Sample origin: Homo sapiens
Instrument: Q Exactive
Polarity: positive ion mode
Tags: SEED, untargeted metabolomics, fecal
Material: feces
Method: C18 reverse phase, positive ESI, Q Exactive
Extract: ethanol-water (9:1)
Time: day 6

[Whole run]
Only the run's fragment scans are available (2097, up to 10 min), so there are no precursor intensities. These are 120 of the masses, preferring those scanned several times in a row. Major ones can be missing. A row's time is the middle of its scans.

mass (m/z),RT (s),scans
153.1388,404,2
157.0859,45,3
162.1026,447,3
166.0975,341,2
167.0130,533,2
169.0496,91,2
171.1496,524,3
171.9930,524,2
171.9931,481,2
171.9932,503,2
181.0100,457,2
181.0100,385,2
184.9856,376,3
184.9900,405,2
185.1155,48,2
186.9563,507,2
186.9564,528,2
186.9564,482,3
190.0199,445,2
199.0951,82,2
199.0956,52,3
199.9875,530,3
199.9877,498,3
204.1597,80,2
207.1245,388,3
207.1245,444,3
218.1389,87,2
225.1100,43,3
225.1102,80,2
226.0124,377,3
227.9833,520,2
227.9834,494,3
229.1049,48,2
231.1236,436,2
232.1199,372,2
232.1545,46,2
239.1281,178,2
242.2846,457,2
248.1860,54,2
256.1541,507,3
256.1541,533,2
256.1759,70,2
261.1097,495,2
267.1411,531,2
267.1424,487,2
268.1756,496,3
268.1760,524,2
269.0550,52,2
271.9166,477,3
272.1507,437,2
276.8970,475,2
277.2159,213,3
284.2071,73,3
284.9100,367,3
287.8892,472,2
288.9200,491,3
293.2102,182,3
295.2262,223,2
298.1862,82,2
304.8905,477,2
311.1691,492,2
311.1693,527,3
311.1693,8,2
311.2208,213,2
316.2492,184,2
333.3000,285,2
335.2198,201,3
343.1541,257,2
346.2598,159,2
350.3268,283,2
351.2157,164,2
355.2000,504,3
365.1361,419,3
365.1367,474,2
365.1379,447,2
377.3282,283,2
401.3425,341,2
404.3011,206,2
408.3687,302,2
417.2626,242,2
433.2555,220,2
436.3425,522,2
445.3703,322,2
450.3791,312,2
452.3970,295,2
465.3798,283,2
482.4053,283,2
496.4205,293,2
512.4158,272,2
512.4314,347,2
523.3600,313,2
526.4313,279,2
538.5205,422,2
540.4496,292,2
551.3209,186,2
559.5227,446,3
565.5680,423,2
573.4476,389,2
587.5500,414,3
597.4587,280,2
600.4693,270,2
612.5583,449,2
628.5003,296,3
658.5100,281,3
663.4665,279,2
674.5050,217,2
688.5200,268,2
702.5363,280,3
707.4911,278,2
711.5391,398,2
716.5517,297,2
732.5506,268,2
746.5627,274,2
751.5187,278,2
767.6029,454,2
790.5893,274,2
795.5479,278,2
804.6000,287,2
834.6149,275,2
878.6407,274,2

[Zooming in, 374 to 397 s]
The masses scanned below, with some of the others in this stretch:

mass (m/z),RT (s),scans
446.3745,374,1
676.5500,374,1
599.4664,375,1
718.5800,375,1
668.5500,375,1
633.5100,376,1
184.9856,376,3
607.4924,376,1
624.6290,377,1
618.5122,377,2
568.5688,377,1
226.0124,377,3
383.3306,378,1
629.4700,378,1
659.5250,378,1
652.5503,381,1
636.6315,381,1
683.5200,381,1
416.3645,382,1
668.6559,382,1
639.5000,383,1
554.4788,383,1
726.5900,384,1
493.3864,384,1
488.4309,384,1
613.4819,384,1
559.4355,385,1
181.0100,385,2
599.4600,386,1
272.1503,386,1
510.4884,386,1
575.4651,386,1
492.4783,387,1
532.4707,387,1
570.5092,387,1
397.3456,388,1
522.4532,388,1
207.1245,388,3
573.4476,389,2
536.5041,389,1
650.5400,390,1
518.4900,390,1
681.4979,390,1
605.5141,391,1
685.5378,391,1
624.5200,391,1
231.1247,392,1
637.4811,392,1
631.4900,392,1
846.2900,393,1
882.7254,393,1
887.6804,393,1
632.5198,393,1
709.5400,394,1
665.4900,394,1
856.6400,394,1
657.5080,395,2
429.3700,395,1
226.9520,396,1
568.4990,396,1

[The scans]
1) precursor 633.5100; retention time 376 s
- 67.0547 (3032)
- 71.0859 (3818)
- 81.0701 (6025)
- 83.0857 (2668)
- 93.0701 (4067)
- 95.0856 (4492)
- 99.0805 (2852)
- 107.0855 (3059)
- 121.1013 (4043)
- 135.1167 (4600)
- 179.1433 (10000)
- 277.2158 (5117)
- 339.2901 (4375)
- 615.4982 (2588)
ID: Tentative composition C39H69O6+.
Peak assignments:
67.0547 C5H7+
71.0859 C5H11+
81.0701 C6H9+
83.0857 C6H11+
93.0701 C7H9+
95.0856 C7H11+
99.0805 C6H11O+
107.0855 C8H11+
121.1013 C9H13+
135.1167 C10H15+
179.1433 C12H19O+
277.2158 C18H29O2+
339.2901 C21H39O3+
615.4982 C39H67O5+ (loss of H2O)

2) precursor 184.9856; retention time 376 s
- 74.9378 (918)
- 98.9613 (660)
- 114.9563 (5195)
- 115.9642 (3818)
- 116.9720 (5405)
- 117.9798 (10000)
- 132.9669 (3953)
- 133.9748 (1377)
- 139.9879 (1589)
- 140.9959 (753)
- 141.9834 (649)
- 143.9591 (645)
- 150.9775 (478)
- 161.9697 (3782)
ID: Reads as inorganic or metal-containing ion.

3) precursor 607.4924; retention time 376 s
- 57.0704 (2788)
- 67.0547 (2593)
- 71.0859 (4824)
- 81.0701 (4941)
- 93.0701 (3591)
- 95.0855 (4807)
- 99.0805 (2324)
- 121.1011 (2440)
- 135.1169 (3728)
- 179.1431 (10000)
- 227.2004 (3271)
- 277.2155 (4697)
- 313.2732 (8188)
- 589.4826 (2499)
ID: Tentative composition C37H67O6+.
Peak assignments:
57.0704 C4H9+
67.0547 C5H7+
71.0859 C5H11+
81.0701 C6H9+
93.0701 C7H9+
95.0855 C7H11+
99.0805 C6H11O+
121.1011 C9H13+
135.1169 C10H15+
179.1431 C12H19O+
227.2004 C14H27O2+
277.2155 C18H29O2+
313.2732 C19H37O3+
589.4826 C37H65O5+ (loss of H2O)

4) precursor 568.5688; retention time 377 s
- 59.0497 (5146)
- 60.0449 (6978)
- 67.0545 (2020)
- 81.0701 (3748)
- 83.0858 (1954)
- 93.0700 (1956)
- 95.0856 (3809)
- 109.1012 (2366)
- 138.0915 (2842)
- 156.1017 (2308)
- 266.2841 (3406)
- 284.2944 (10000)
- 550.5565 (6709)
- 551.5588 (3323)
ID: Probably Cer 36:0;O2, C36H73NO3, as [M+H]+.
Peak assignments:
59.0497 C3H7O+
60.0449 C2H6NO+
67.0545 C5H7+
81.0701 C6H9+
83.0858 C6H11+
93.0700 C7H9+
95.0856 C7H11+
109.1012 C8H13+
138.0915 C8H12NO+
156.1017 C8H14NO2+
266.2841 C18H36N+
284.2944 C18H38NO+
550.5565 C36H72NO2+ (loss of H2O)

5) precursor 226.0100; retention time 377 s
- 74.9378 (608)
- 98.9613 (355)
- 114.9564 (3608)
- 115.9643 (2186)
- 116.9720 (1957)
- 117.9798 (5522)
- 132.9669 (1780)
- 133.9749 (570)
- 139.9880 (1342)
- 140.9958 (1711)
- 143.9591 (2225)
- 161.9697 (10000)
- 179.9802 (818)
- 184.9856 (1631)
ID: Reads as inorganic or metal-containing ion.

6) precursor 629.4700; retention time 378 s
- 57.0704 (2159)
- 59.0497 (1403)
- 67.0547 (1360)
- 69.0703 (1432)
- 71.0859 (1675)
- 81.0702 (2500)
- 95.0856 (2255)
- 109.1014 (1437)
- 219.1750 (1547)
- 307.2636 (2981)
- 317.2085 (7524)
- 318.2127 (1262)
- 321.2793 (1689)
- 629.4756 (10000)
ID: Small ions: 109.1014 C8H13+, 95.0856 C7H11+, 81.0702 C6H9+, 71.0859 C5H11+, 69.0703 C5H9+, 67.0547 C5H7+, 59.0497 C3H7O+, 57.0704 C4H9+.

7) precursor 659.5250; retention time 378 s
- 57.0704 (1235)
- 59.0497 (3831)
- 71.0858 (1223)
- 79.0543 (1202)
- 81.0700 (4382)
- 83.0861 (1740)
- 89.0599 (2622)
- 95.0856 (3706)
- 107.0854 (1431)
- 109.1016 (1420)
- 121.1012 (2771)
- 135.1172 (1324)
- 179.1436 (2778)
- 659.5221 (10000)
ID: Tentative composition C41H71O6+.
Peak assignments:
57.0704 C4H9+
59.0497 C3H7O+
71.0858 C5H11+
79.0543 C6H7+
81.0700 C6H9+
83.0861 C6H11+
95.0856 C7H11+
107.0854 C8H11+
109.1016 C8H13+
121.1012 C9H13+
135.1172 C10H15+
179.1436 C12H19O+
659.5221 C41H71O6+ (precursor)

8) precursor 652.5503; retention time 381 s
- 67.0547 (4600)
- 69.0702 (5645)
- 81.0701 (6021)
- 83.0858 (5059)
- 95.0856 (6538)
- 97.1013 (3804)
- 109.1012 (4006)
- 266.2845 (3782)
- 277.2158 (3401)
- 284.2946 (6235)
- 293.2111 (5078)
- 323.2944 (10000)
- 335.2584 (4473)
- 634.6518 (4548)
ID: Tentative composition C39H74NO6+.
Peak assignments:
67.0547 C5H7+
69.0702 C5H9+
81.0701 C6H9+
83.0858 C6H11+
95.0856 C7H11+
97.1013 C7H13+
109.1012 C8H13+
266.2845 C18H36N+
277.2158 C18H29O2+
284.2946 C18H38NO+
293.2111 C18H29O3+
323.2944 C21H39O2+
335.2584 C21H35O3+

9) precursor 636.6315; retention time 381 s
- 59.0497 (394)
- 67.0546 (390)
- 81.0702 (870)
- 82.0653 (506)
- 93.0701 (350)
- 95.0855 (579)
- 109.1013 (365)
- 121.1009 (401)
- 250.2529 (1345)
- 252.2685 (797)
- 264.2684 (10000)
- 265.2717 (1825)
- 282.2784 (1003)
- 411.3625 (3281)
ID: Fragments are those of a ceramide. Mass fits Cer 18:1;O2/23:0, C41H81NO3, as [M+H]+.
Peak assignments:
81.0702 C6H9+
82.0653 C5H8N+
95.0855 C7H11+
121.1009 C9H13+
250.2529 C17H32N+
252.2685 C17H34N+
264.2684 C18H34N+
282.2784 C18H36NO+

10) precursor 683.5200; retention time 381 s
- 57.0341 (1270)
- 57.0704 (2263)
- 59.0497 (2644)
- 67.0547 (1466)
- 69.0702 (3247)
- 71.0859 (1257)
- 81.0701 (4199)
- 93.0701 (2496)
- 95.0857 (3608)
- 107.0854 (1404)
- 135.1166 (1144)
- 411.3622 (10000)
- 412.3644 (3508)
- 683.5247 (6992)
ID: Small ions: 135.1166 C10H15+, 107.0854 C8H11+, 95.0857 C7H11+, 93.0701 C7H9+, 81.0701 C6H9+, 71.0859 C5H11+, 69.0702 C5H9+, 67.0547 C5H7+, 59.0497 C3H7O+, 57.0704 C4H9+, 57.0341 C3H5O+.

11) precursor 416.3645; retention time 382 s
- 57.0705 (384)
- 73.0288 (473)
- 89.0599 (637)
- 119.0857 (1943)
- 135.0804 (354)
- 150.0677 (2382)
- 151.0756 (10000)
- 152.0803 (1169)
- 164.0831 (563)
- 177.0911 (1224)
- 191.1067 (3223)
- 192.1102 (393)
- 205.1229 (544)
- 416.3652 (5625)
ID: Small ions: 119.0857 C9H11+, 89.0599 C4H9O2+.

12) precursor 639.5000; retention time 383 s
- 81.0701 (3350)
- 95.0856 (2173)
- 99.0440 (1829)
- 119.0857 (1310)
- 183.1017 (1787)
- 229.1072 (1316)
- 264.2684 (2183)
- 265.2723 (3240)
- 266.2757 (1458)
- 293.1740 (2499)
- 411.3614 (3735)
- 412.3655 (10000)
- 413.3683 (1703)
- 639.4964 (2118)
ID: Small ions: 119.0857 C9H11+, 95.0856 C7H11+, 81.0701 C6H9+.

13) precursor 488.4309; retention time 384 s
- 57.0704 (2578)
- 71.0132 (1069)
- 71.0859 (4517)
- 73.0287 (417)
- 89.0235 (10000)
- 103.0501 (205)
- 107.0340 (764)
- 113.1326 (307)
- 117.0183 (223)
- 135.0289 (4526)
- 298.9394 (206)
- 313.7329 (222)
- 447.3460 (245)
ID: Ion C28H58NO5+, likely [M+NH4]+ of C28H54O5; structure open.
Peak assignments:
57.0704 C4H9+
71.0132 C3H3O2+
71.0859 C5H11+
73.0287 C3H5O2+
89.0235 C3H5O3+
107.0340 C3H7O4+
135.0289 C4H7O5+

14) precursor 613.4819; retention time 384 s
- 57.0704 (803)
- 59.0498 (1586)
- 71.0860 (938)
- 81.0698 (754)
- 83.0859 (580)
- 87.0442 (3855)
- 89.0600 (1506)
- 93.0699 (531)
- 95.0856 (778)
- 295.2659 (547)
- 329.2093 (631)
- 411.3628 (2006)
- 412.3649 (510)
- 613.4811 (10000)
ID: Small ions: 95.0856 C7H11+, 93.0699 C7H9+, 89.0600 C4H9O2+, 87.0442 C4H7O2+, 83.0859 C6H11+, 81.0698 C6H9+, 71.0860 C5H11+, 59.0498 C3H7O+, 57.0704 C4H9+.

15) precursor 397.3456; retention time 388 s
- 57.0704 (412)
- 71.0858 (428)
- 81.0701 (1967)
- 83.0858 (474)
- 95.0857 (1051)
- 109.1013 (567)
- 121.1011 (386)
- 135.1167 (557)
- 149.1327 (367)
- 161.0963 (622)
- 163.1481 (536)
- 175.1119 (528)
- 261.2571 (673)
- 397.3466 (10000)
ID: Ion C28H45O+, likely [M+H]+ of C28H44O; structure open. Class: Steroids and steroid derivatives.
Peak assignments:
57.0704 C4H9+
71.0858 C5H11+
81.0701 C6H9+
83.0858 C6H11+
95.0857 C7H11+
109.1013 C8H13+
121.1011 C9H13+
135.1167 C10H15+
149.1327 C11H17+
161.0963 C11H13O+
163.1481 C12H19+
175.1119 C12H15O+
261.2571 C19H33+ (loss of C9H12O)
397.3466 C28H45O+ (precursor)
Ranked candidates for C28H44O [M+H]+:
campesta-3,5-dien-7-one, CC(C)C(C)CCC(C)C1CCC2C3C(=O)C=C4C=CCCC4(C)C3CCC12C (10%)
not listed (90%)

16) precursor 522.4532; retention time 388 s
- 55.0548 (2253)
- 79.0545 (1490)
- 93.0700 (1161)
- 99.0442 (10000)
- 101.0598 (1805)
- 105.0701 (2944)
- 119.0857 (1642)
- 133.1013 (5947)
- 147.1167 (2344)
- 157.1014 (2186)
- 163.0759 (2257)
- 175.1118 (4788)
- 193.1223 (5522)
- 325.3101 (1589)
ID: Ranked ion formulas (unconfirmed): C32H60NO4+ 0.67. If C32H60NO4+: fragments: 325.3101 C21H41O2+, 193.1223 C12H17O2+, 175.1118 C12H15O+, 163.0759 C10H11O2+, 157.1014 C12H13+, 147.1167 C11H15+, 119.0857 C9H11+, 105.0701 C8H9+, 101.0598 C5H9O2+, 99.0442 C5H7O2+, 93.0700 C7H9+, 79.0545 C6H7+, 55.0548 C4H7+.

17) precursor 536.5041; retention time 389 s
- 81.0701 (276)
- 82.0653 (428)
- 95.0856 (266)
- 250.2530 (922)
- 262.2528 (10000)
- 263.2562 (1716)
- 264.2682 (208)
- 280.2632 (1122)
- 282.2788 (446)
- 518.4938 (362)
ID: A weak lead: Cer 34:2;O2, C34H65NO3, [M+H]+.
Peak assignments:
82.0653 C5H8N+
250.2530 C17H32N+
262.2528 C18H32N+
280.2632 C18H34NO+
282.2788 C18H36NO+

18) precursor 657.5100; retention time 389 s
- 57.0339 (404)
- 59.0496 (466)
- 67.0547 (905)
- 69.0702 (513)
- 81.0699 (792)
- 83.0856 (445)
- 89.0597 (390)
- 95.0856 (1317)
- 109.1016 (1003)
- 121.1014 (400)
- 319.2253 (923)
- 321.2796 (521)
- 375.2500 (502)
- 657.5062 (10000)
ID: Tentative composition C41H69O6+.
Peak assignments:
57.0339 C3H5O+
59.0496 C3H7O+
67.0547 C5H7+
69.0702 C5H9+
81.0699 C6H9+
83.0856 C6H11+
95.0856 C7H11+
109.1016 C8H13+
121.1014 C9H13+
319.2253 C20H31O3+
321.2796 C21H37O2+
657.5062 C41H69O6+ (precursor)

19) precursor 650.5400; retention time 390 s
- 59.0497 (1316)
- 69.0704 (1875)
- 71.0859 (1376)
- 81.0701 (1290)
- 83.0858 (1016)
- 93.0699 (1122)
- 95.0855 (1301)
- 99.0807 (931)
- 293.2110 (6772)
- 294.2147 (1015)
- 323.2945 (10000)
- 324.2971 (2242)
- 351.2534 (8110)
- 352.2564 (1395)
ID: Small ions: 95.0855 C7H11+, 93.0699 C7H9+, 83.0858 C6H11+, 81.0701 C6H9+, 71.0859 C5H11+, 69.0704 C5H9+, 59.0497 C3H7O+.

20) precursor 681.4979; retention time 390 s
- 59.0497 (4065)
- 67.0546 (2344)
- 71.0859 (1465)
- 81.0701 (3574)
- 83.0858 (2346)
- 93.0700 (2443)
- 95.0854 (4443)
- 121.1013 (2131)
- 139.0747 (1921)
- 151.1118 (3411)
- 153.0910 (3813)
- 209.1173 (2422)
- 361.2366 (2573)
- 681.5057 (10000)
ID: Small ions: 121.1013 C9H13+, 95.0854 C7H11+, 93.0700 C7H9+, 83.0858 C6H11+, 81.0701 C6H9+, 71.0859 C5H11+, 67.0546 C5H7+, 59.0497 C3H7O+. Ranked ion formulas (unconfirmed): C39H69O9+ 0.17.

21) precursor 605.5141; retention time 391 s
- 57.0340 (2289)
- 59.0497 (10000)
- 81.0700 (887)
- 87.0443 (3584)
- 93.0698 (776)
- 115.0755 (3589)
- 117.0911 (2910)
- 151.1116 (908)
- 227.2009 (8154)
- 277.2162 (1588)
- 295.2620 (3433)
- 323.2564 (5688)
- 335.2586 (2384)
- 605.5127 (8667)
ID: Ranked ion formulas (unconfirmed): C38H69O5+ 0.77. If right, neutral C38H68O5, [M+H]+. If C38H69O5+: assigned ions: 335.2586 C21H35O3+, 323.2564 C20H35O3+, 295.2620 C19H35O2+, 277.2162 C18H29O2+, 227.2009 C14H27O2+, 151.1116 C10H15O+, 117.0911 C6H13O2+, 115.0755 C6H11O2+, 93.0698 C7H9+, 87.0443 C4H7O2+, 81.0700 C6H9+, 59.0497 C3H7O+, 57.0340 C3H5O+.

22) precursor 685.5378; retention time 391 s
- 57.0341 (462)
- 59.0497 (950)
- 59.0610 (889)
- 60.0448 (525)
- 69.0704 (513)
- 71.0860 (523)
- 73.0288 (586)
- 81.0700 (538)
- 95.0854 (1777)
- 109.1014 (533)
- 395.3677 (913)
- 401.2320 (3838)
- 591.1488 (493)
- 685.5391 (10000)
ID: Small ions: 109.1014 C8H13+, 95.0854 C7H11+, 81.0700 C6H9+, 73.0288 C3H5O2+, 71.0860 C5H11+, 69.0704 C5H9+, 60.0448 C2H6NO+, 59.0610 C2H7N2+, 59.0497 C3H7O+, 57.0341 C3H5O+.

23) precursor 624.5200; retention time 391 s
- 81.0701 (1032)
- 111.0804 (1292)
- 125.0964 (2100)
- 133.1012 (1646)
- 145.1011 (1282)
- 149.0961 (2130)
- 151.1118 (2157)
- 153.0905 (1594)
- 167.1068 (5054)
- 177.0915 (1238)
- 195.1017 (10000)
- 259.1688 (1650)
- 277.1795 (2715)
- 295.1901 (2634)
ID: Ion C37H70NO6+, likely [M+NH4]+ of C37H66O6; structure open.
Peak assignments:
81.0701 C6H9+
111.0804 C7H11O+
125.0964 C8H13O+
145.1011 C11H13+
149.0961 C10H13O+
151.1118 C10H15O+
153.0905 C9H13O2+
167.1068 C10H15O2+
177.0915 C11H13O2+
195.1017 C11H15O3+
259.1688 C17H23O2+
277.1795 C17H25O3+
295.1901 C17H27O4+

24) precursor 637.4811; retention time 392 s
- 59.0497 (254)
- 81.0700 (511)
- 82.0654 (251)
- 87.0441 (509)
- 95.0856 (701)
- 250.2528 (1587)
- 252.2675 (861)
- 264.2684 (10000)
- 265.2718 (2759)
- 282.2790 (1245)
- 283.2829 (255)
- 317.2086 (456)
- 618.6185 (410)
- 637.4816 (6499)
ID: Small ions: 95.0856 C7H11+, 87.0441 C4H7O2+, 81.0700 C6H9+.

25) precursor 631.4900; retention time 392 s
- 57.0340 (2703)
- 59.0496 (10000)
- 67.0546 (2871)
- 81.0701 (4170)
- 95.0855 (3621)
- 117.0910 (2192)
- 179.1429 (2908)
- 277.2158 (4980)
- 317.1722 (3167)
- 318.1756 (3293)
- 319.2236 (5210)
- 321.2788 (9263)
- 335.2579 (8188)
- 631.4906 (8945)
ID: Tentative composition C37H68NaO6+.
Peak assignments:
57.0340 C3H5O+
59.0496 C3H7O+
67.0546 C5H7+
81.0701 C6H9+
95.0855 C7H11+
117.0910 C6H13O2+
179.1429 C12H19O+
317.1722 C17H26NaO4+
319.2236 C18H32NaO3+
631.4906 C37H68NaO6+ (precursor)

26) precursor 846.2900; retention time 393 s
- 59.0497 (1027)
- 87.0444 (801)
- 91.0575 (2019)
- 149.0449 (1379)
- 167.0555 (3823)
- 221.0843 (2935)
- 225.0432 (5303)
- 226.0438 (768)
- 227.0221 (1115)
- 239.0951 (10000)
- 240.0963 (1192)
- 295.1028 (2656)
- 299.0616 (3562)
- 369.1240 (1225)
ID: Reads as siloxane background ion.

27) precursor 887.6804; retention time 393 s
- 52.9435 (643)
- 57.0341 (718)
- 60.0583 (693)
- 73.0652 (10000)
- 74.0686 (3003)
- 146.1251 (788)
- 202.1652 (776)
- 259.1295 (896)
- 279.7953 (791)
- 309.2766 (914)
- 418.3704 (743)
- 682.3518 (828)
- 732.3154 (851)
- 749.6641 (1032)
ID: Small ions: 73.0652 C4H9O+, 57.0341 C3H5O+.

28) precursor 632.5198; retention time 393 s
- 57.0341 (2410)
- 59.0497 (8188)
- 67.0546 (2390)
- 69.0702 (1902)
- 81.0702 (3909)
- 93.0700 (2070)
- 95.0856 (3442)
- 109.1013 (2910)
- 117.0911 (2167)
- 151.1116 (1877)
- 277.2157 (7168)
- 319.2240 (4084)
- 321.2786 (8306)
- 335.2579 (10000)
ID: Small ions: 109.1013 C8H13+, 95.0856 C7H11+, 93.0700 C7H9+, 81.0702 C6H9+, 69.0702 C5H9+, 67.0546 C5H7+, 59.0497 C3H7O+, 57.0341 C3H5O+. Ranked ion formulas (unconfirmed): C34H70N3O7+ 0.09.

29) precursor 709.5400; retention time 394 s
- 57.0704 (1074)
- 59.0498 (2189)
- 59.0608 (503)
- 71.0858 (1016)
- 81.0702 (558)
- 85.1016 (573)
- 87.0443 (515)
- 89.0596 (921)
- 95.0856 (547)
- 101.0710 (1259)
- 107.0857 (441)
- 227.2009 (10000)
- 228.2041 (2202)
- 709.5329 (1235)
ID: Small ions: 101.0710 C4H9N2O+, 95.0856 C7H11+, 89.0596 C4H9O2+, 87.0443 C4H7O2+, 85.1016 C6H13+, 81.0702 C6H9+, 71.0858 C5H11+, 59.0608 C2H7N2+, 59.0498 C3H7O+, 57.0704 C4H9+.

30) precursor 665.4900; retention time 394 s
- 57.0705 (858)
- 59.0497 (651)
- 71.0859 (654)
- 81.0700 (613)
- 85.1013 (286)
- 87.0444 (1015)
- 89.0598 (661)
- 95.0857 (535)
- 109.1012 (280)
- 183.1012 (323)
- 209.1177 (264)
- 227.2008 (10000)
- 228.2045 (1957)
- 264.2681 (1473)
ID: Small ions: 95.0857 C7H11+, 89.0598 C4H9O2+, 87.0444 C4H7O2+, 81.0700 C6H9+, 71.0859 C5H11+, 59.0497 C3H7O+, 57.0705 C4H9+. Ranked ion formulas (unconfirmed): C41H65N2O5+ 0.10.

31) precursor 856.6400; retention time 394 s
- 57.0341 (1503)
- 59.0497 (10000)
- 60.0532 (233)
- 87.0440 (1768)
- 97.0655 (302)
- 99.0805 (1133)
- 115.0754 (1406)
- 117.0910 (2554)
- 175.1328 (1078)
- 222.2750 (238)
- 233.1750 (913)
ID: Small ions: 87.0440 C4H7O2+, 59.0497 C3H7O+, 57.0341 C3H5O+.

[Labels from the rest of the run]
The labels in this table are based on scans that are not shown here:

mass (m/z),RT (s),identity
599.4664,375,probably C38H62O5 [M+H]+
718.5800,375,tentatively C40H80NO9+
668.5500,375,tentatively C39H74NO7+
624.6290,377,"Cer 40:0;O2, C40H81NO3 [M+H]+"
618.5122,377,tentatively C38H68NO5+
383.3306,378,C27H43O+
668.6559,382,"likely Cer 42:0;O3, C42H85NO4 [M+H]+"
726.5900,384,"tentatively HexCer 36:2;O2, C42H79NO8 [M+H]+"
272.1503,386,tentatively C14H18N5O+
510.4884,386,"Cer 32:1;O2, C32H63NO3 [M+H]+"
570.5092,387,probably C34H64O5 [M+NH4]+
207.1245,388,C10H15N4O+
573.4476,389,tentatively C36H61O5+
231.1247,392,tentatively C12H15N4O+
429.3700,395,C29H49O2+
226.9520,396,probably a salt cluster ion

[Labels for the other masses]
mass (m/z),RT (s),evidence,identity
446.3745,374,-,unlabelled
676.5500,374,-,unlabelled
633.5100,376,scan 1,tentatively C39H69O6+
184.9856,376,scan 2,probably an inorganic or metal-containing ion
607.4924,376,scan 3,tentatively C37H67O6+
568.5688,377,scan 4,"likely Cer 36:0;O2, C36H73NO3 [M+H]+"
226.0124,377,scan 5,probably an inorganic or metal-containing ion
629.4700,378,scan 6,unlabelled
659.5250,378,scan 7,tentatively C41H71O6+
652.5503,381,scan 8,tentatively C39H74NO6+
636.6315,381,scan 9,"Cer 18:1;O2/23:0, C41H81NO3 [M+H]+"
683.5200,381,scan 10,unlabelled
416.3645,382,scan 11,unlabelled
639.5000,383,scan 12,unlabelled
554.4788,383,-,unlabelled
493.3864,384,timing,probably [M+Na]+ of the molecule that gives 488.4309 (C28H54O5)
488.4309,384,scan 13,probably C28H54O5 [M+NH4]+
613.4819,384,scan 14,unlabelled
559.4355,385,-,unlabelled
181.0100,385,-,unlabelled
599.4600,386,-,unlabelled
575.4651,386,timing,probably [M+Na]+ of the molecule that gives 570.5092 (C34H64O5)
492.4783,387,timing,probably [M+H-H2O]+ of the molecule that gives 510.4884 (Cer 32:1;O2)
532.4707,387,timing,probably [M+Na]+ of the molecule that gives 510.4884 (Cer 32:1;O2)
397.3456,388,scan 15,probably C28H44O [M+H]+
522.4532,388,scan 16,unlabelled
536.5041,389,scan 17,"tentatively Cer 34:2;O2, C34H65NO3 [M+H]+"
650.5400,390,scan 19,unlabelled
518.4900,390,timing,probably [M+H-H2O]+ of the molecule that gives 536.5041 (tentatively Cer 34:2;O2)
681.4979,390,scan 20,unlabelled
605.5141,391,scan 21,unlabelled
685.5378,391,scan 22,unlabelled
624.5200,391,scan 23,probably C37H66O6 [M+NH4]+
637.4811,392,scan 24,unlabelled
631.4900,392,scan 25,tentatively C37H68NaO6+
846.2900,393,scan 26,probably a siloxane background ion
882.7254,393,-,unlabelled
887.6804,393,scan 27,unlabelled
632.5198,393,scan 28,unlabelled
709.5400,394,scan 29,unlabelled
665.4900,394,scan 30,unlabelled
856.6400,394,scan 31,unlabelled
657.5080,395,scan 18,tentatively C41H69O6+
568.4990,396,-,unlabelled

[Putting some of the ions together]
- At 384 s, 2 masses probably come from one molecule, C28H54O5: 488.4309 [M+NH4]+ and 493.3864 [M+Na]+.
- At 386 s, 3 masses probably come from one molecule, Cer 32:1;O2 (C32H63NO3): 510.4884 [M+H]+, 532.4707 [M+Na]+ and 492.4783 [M+H-H2O]+.
- At 387 s, 2 masses probably come from one molecule, C34H64O5: 570.5092 [M+NH4]+ and 575.4651 [M+Na]+.
- At 389 s, 2 masses probably come from one molecule, tentatively Cer 34:2;O2 (C34H65NO3): 536.5041 [M+H]+ and 518.4900 [M+H-H2O]+.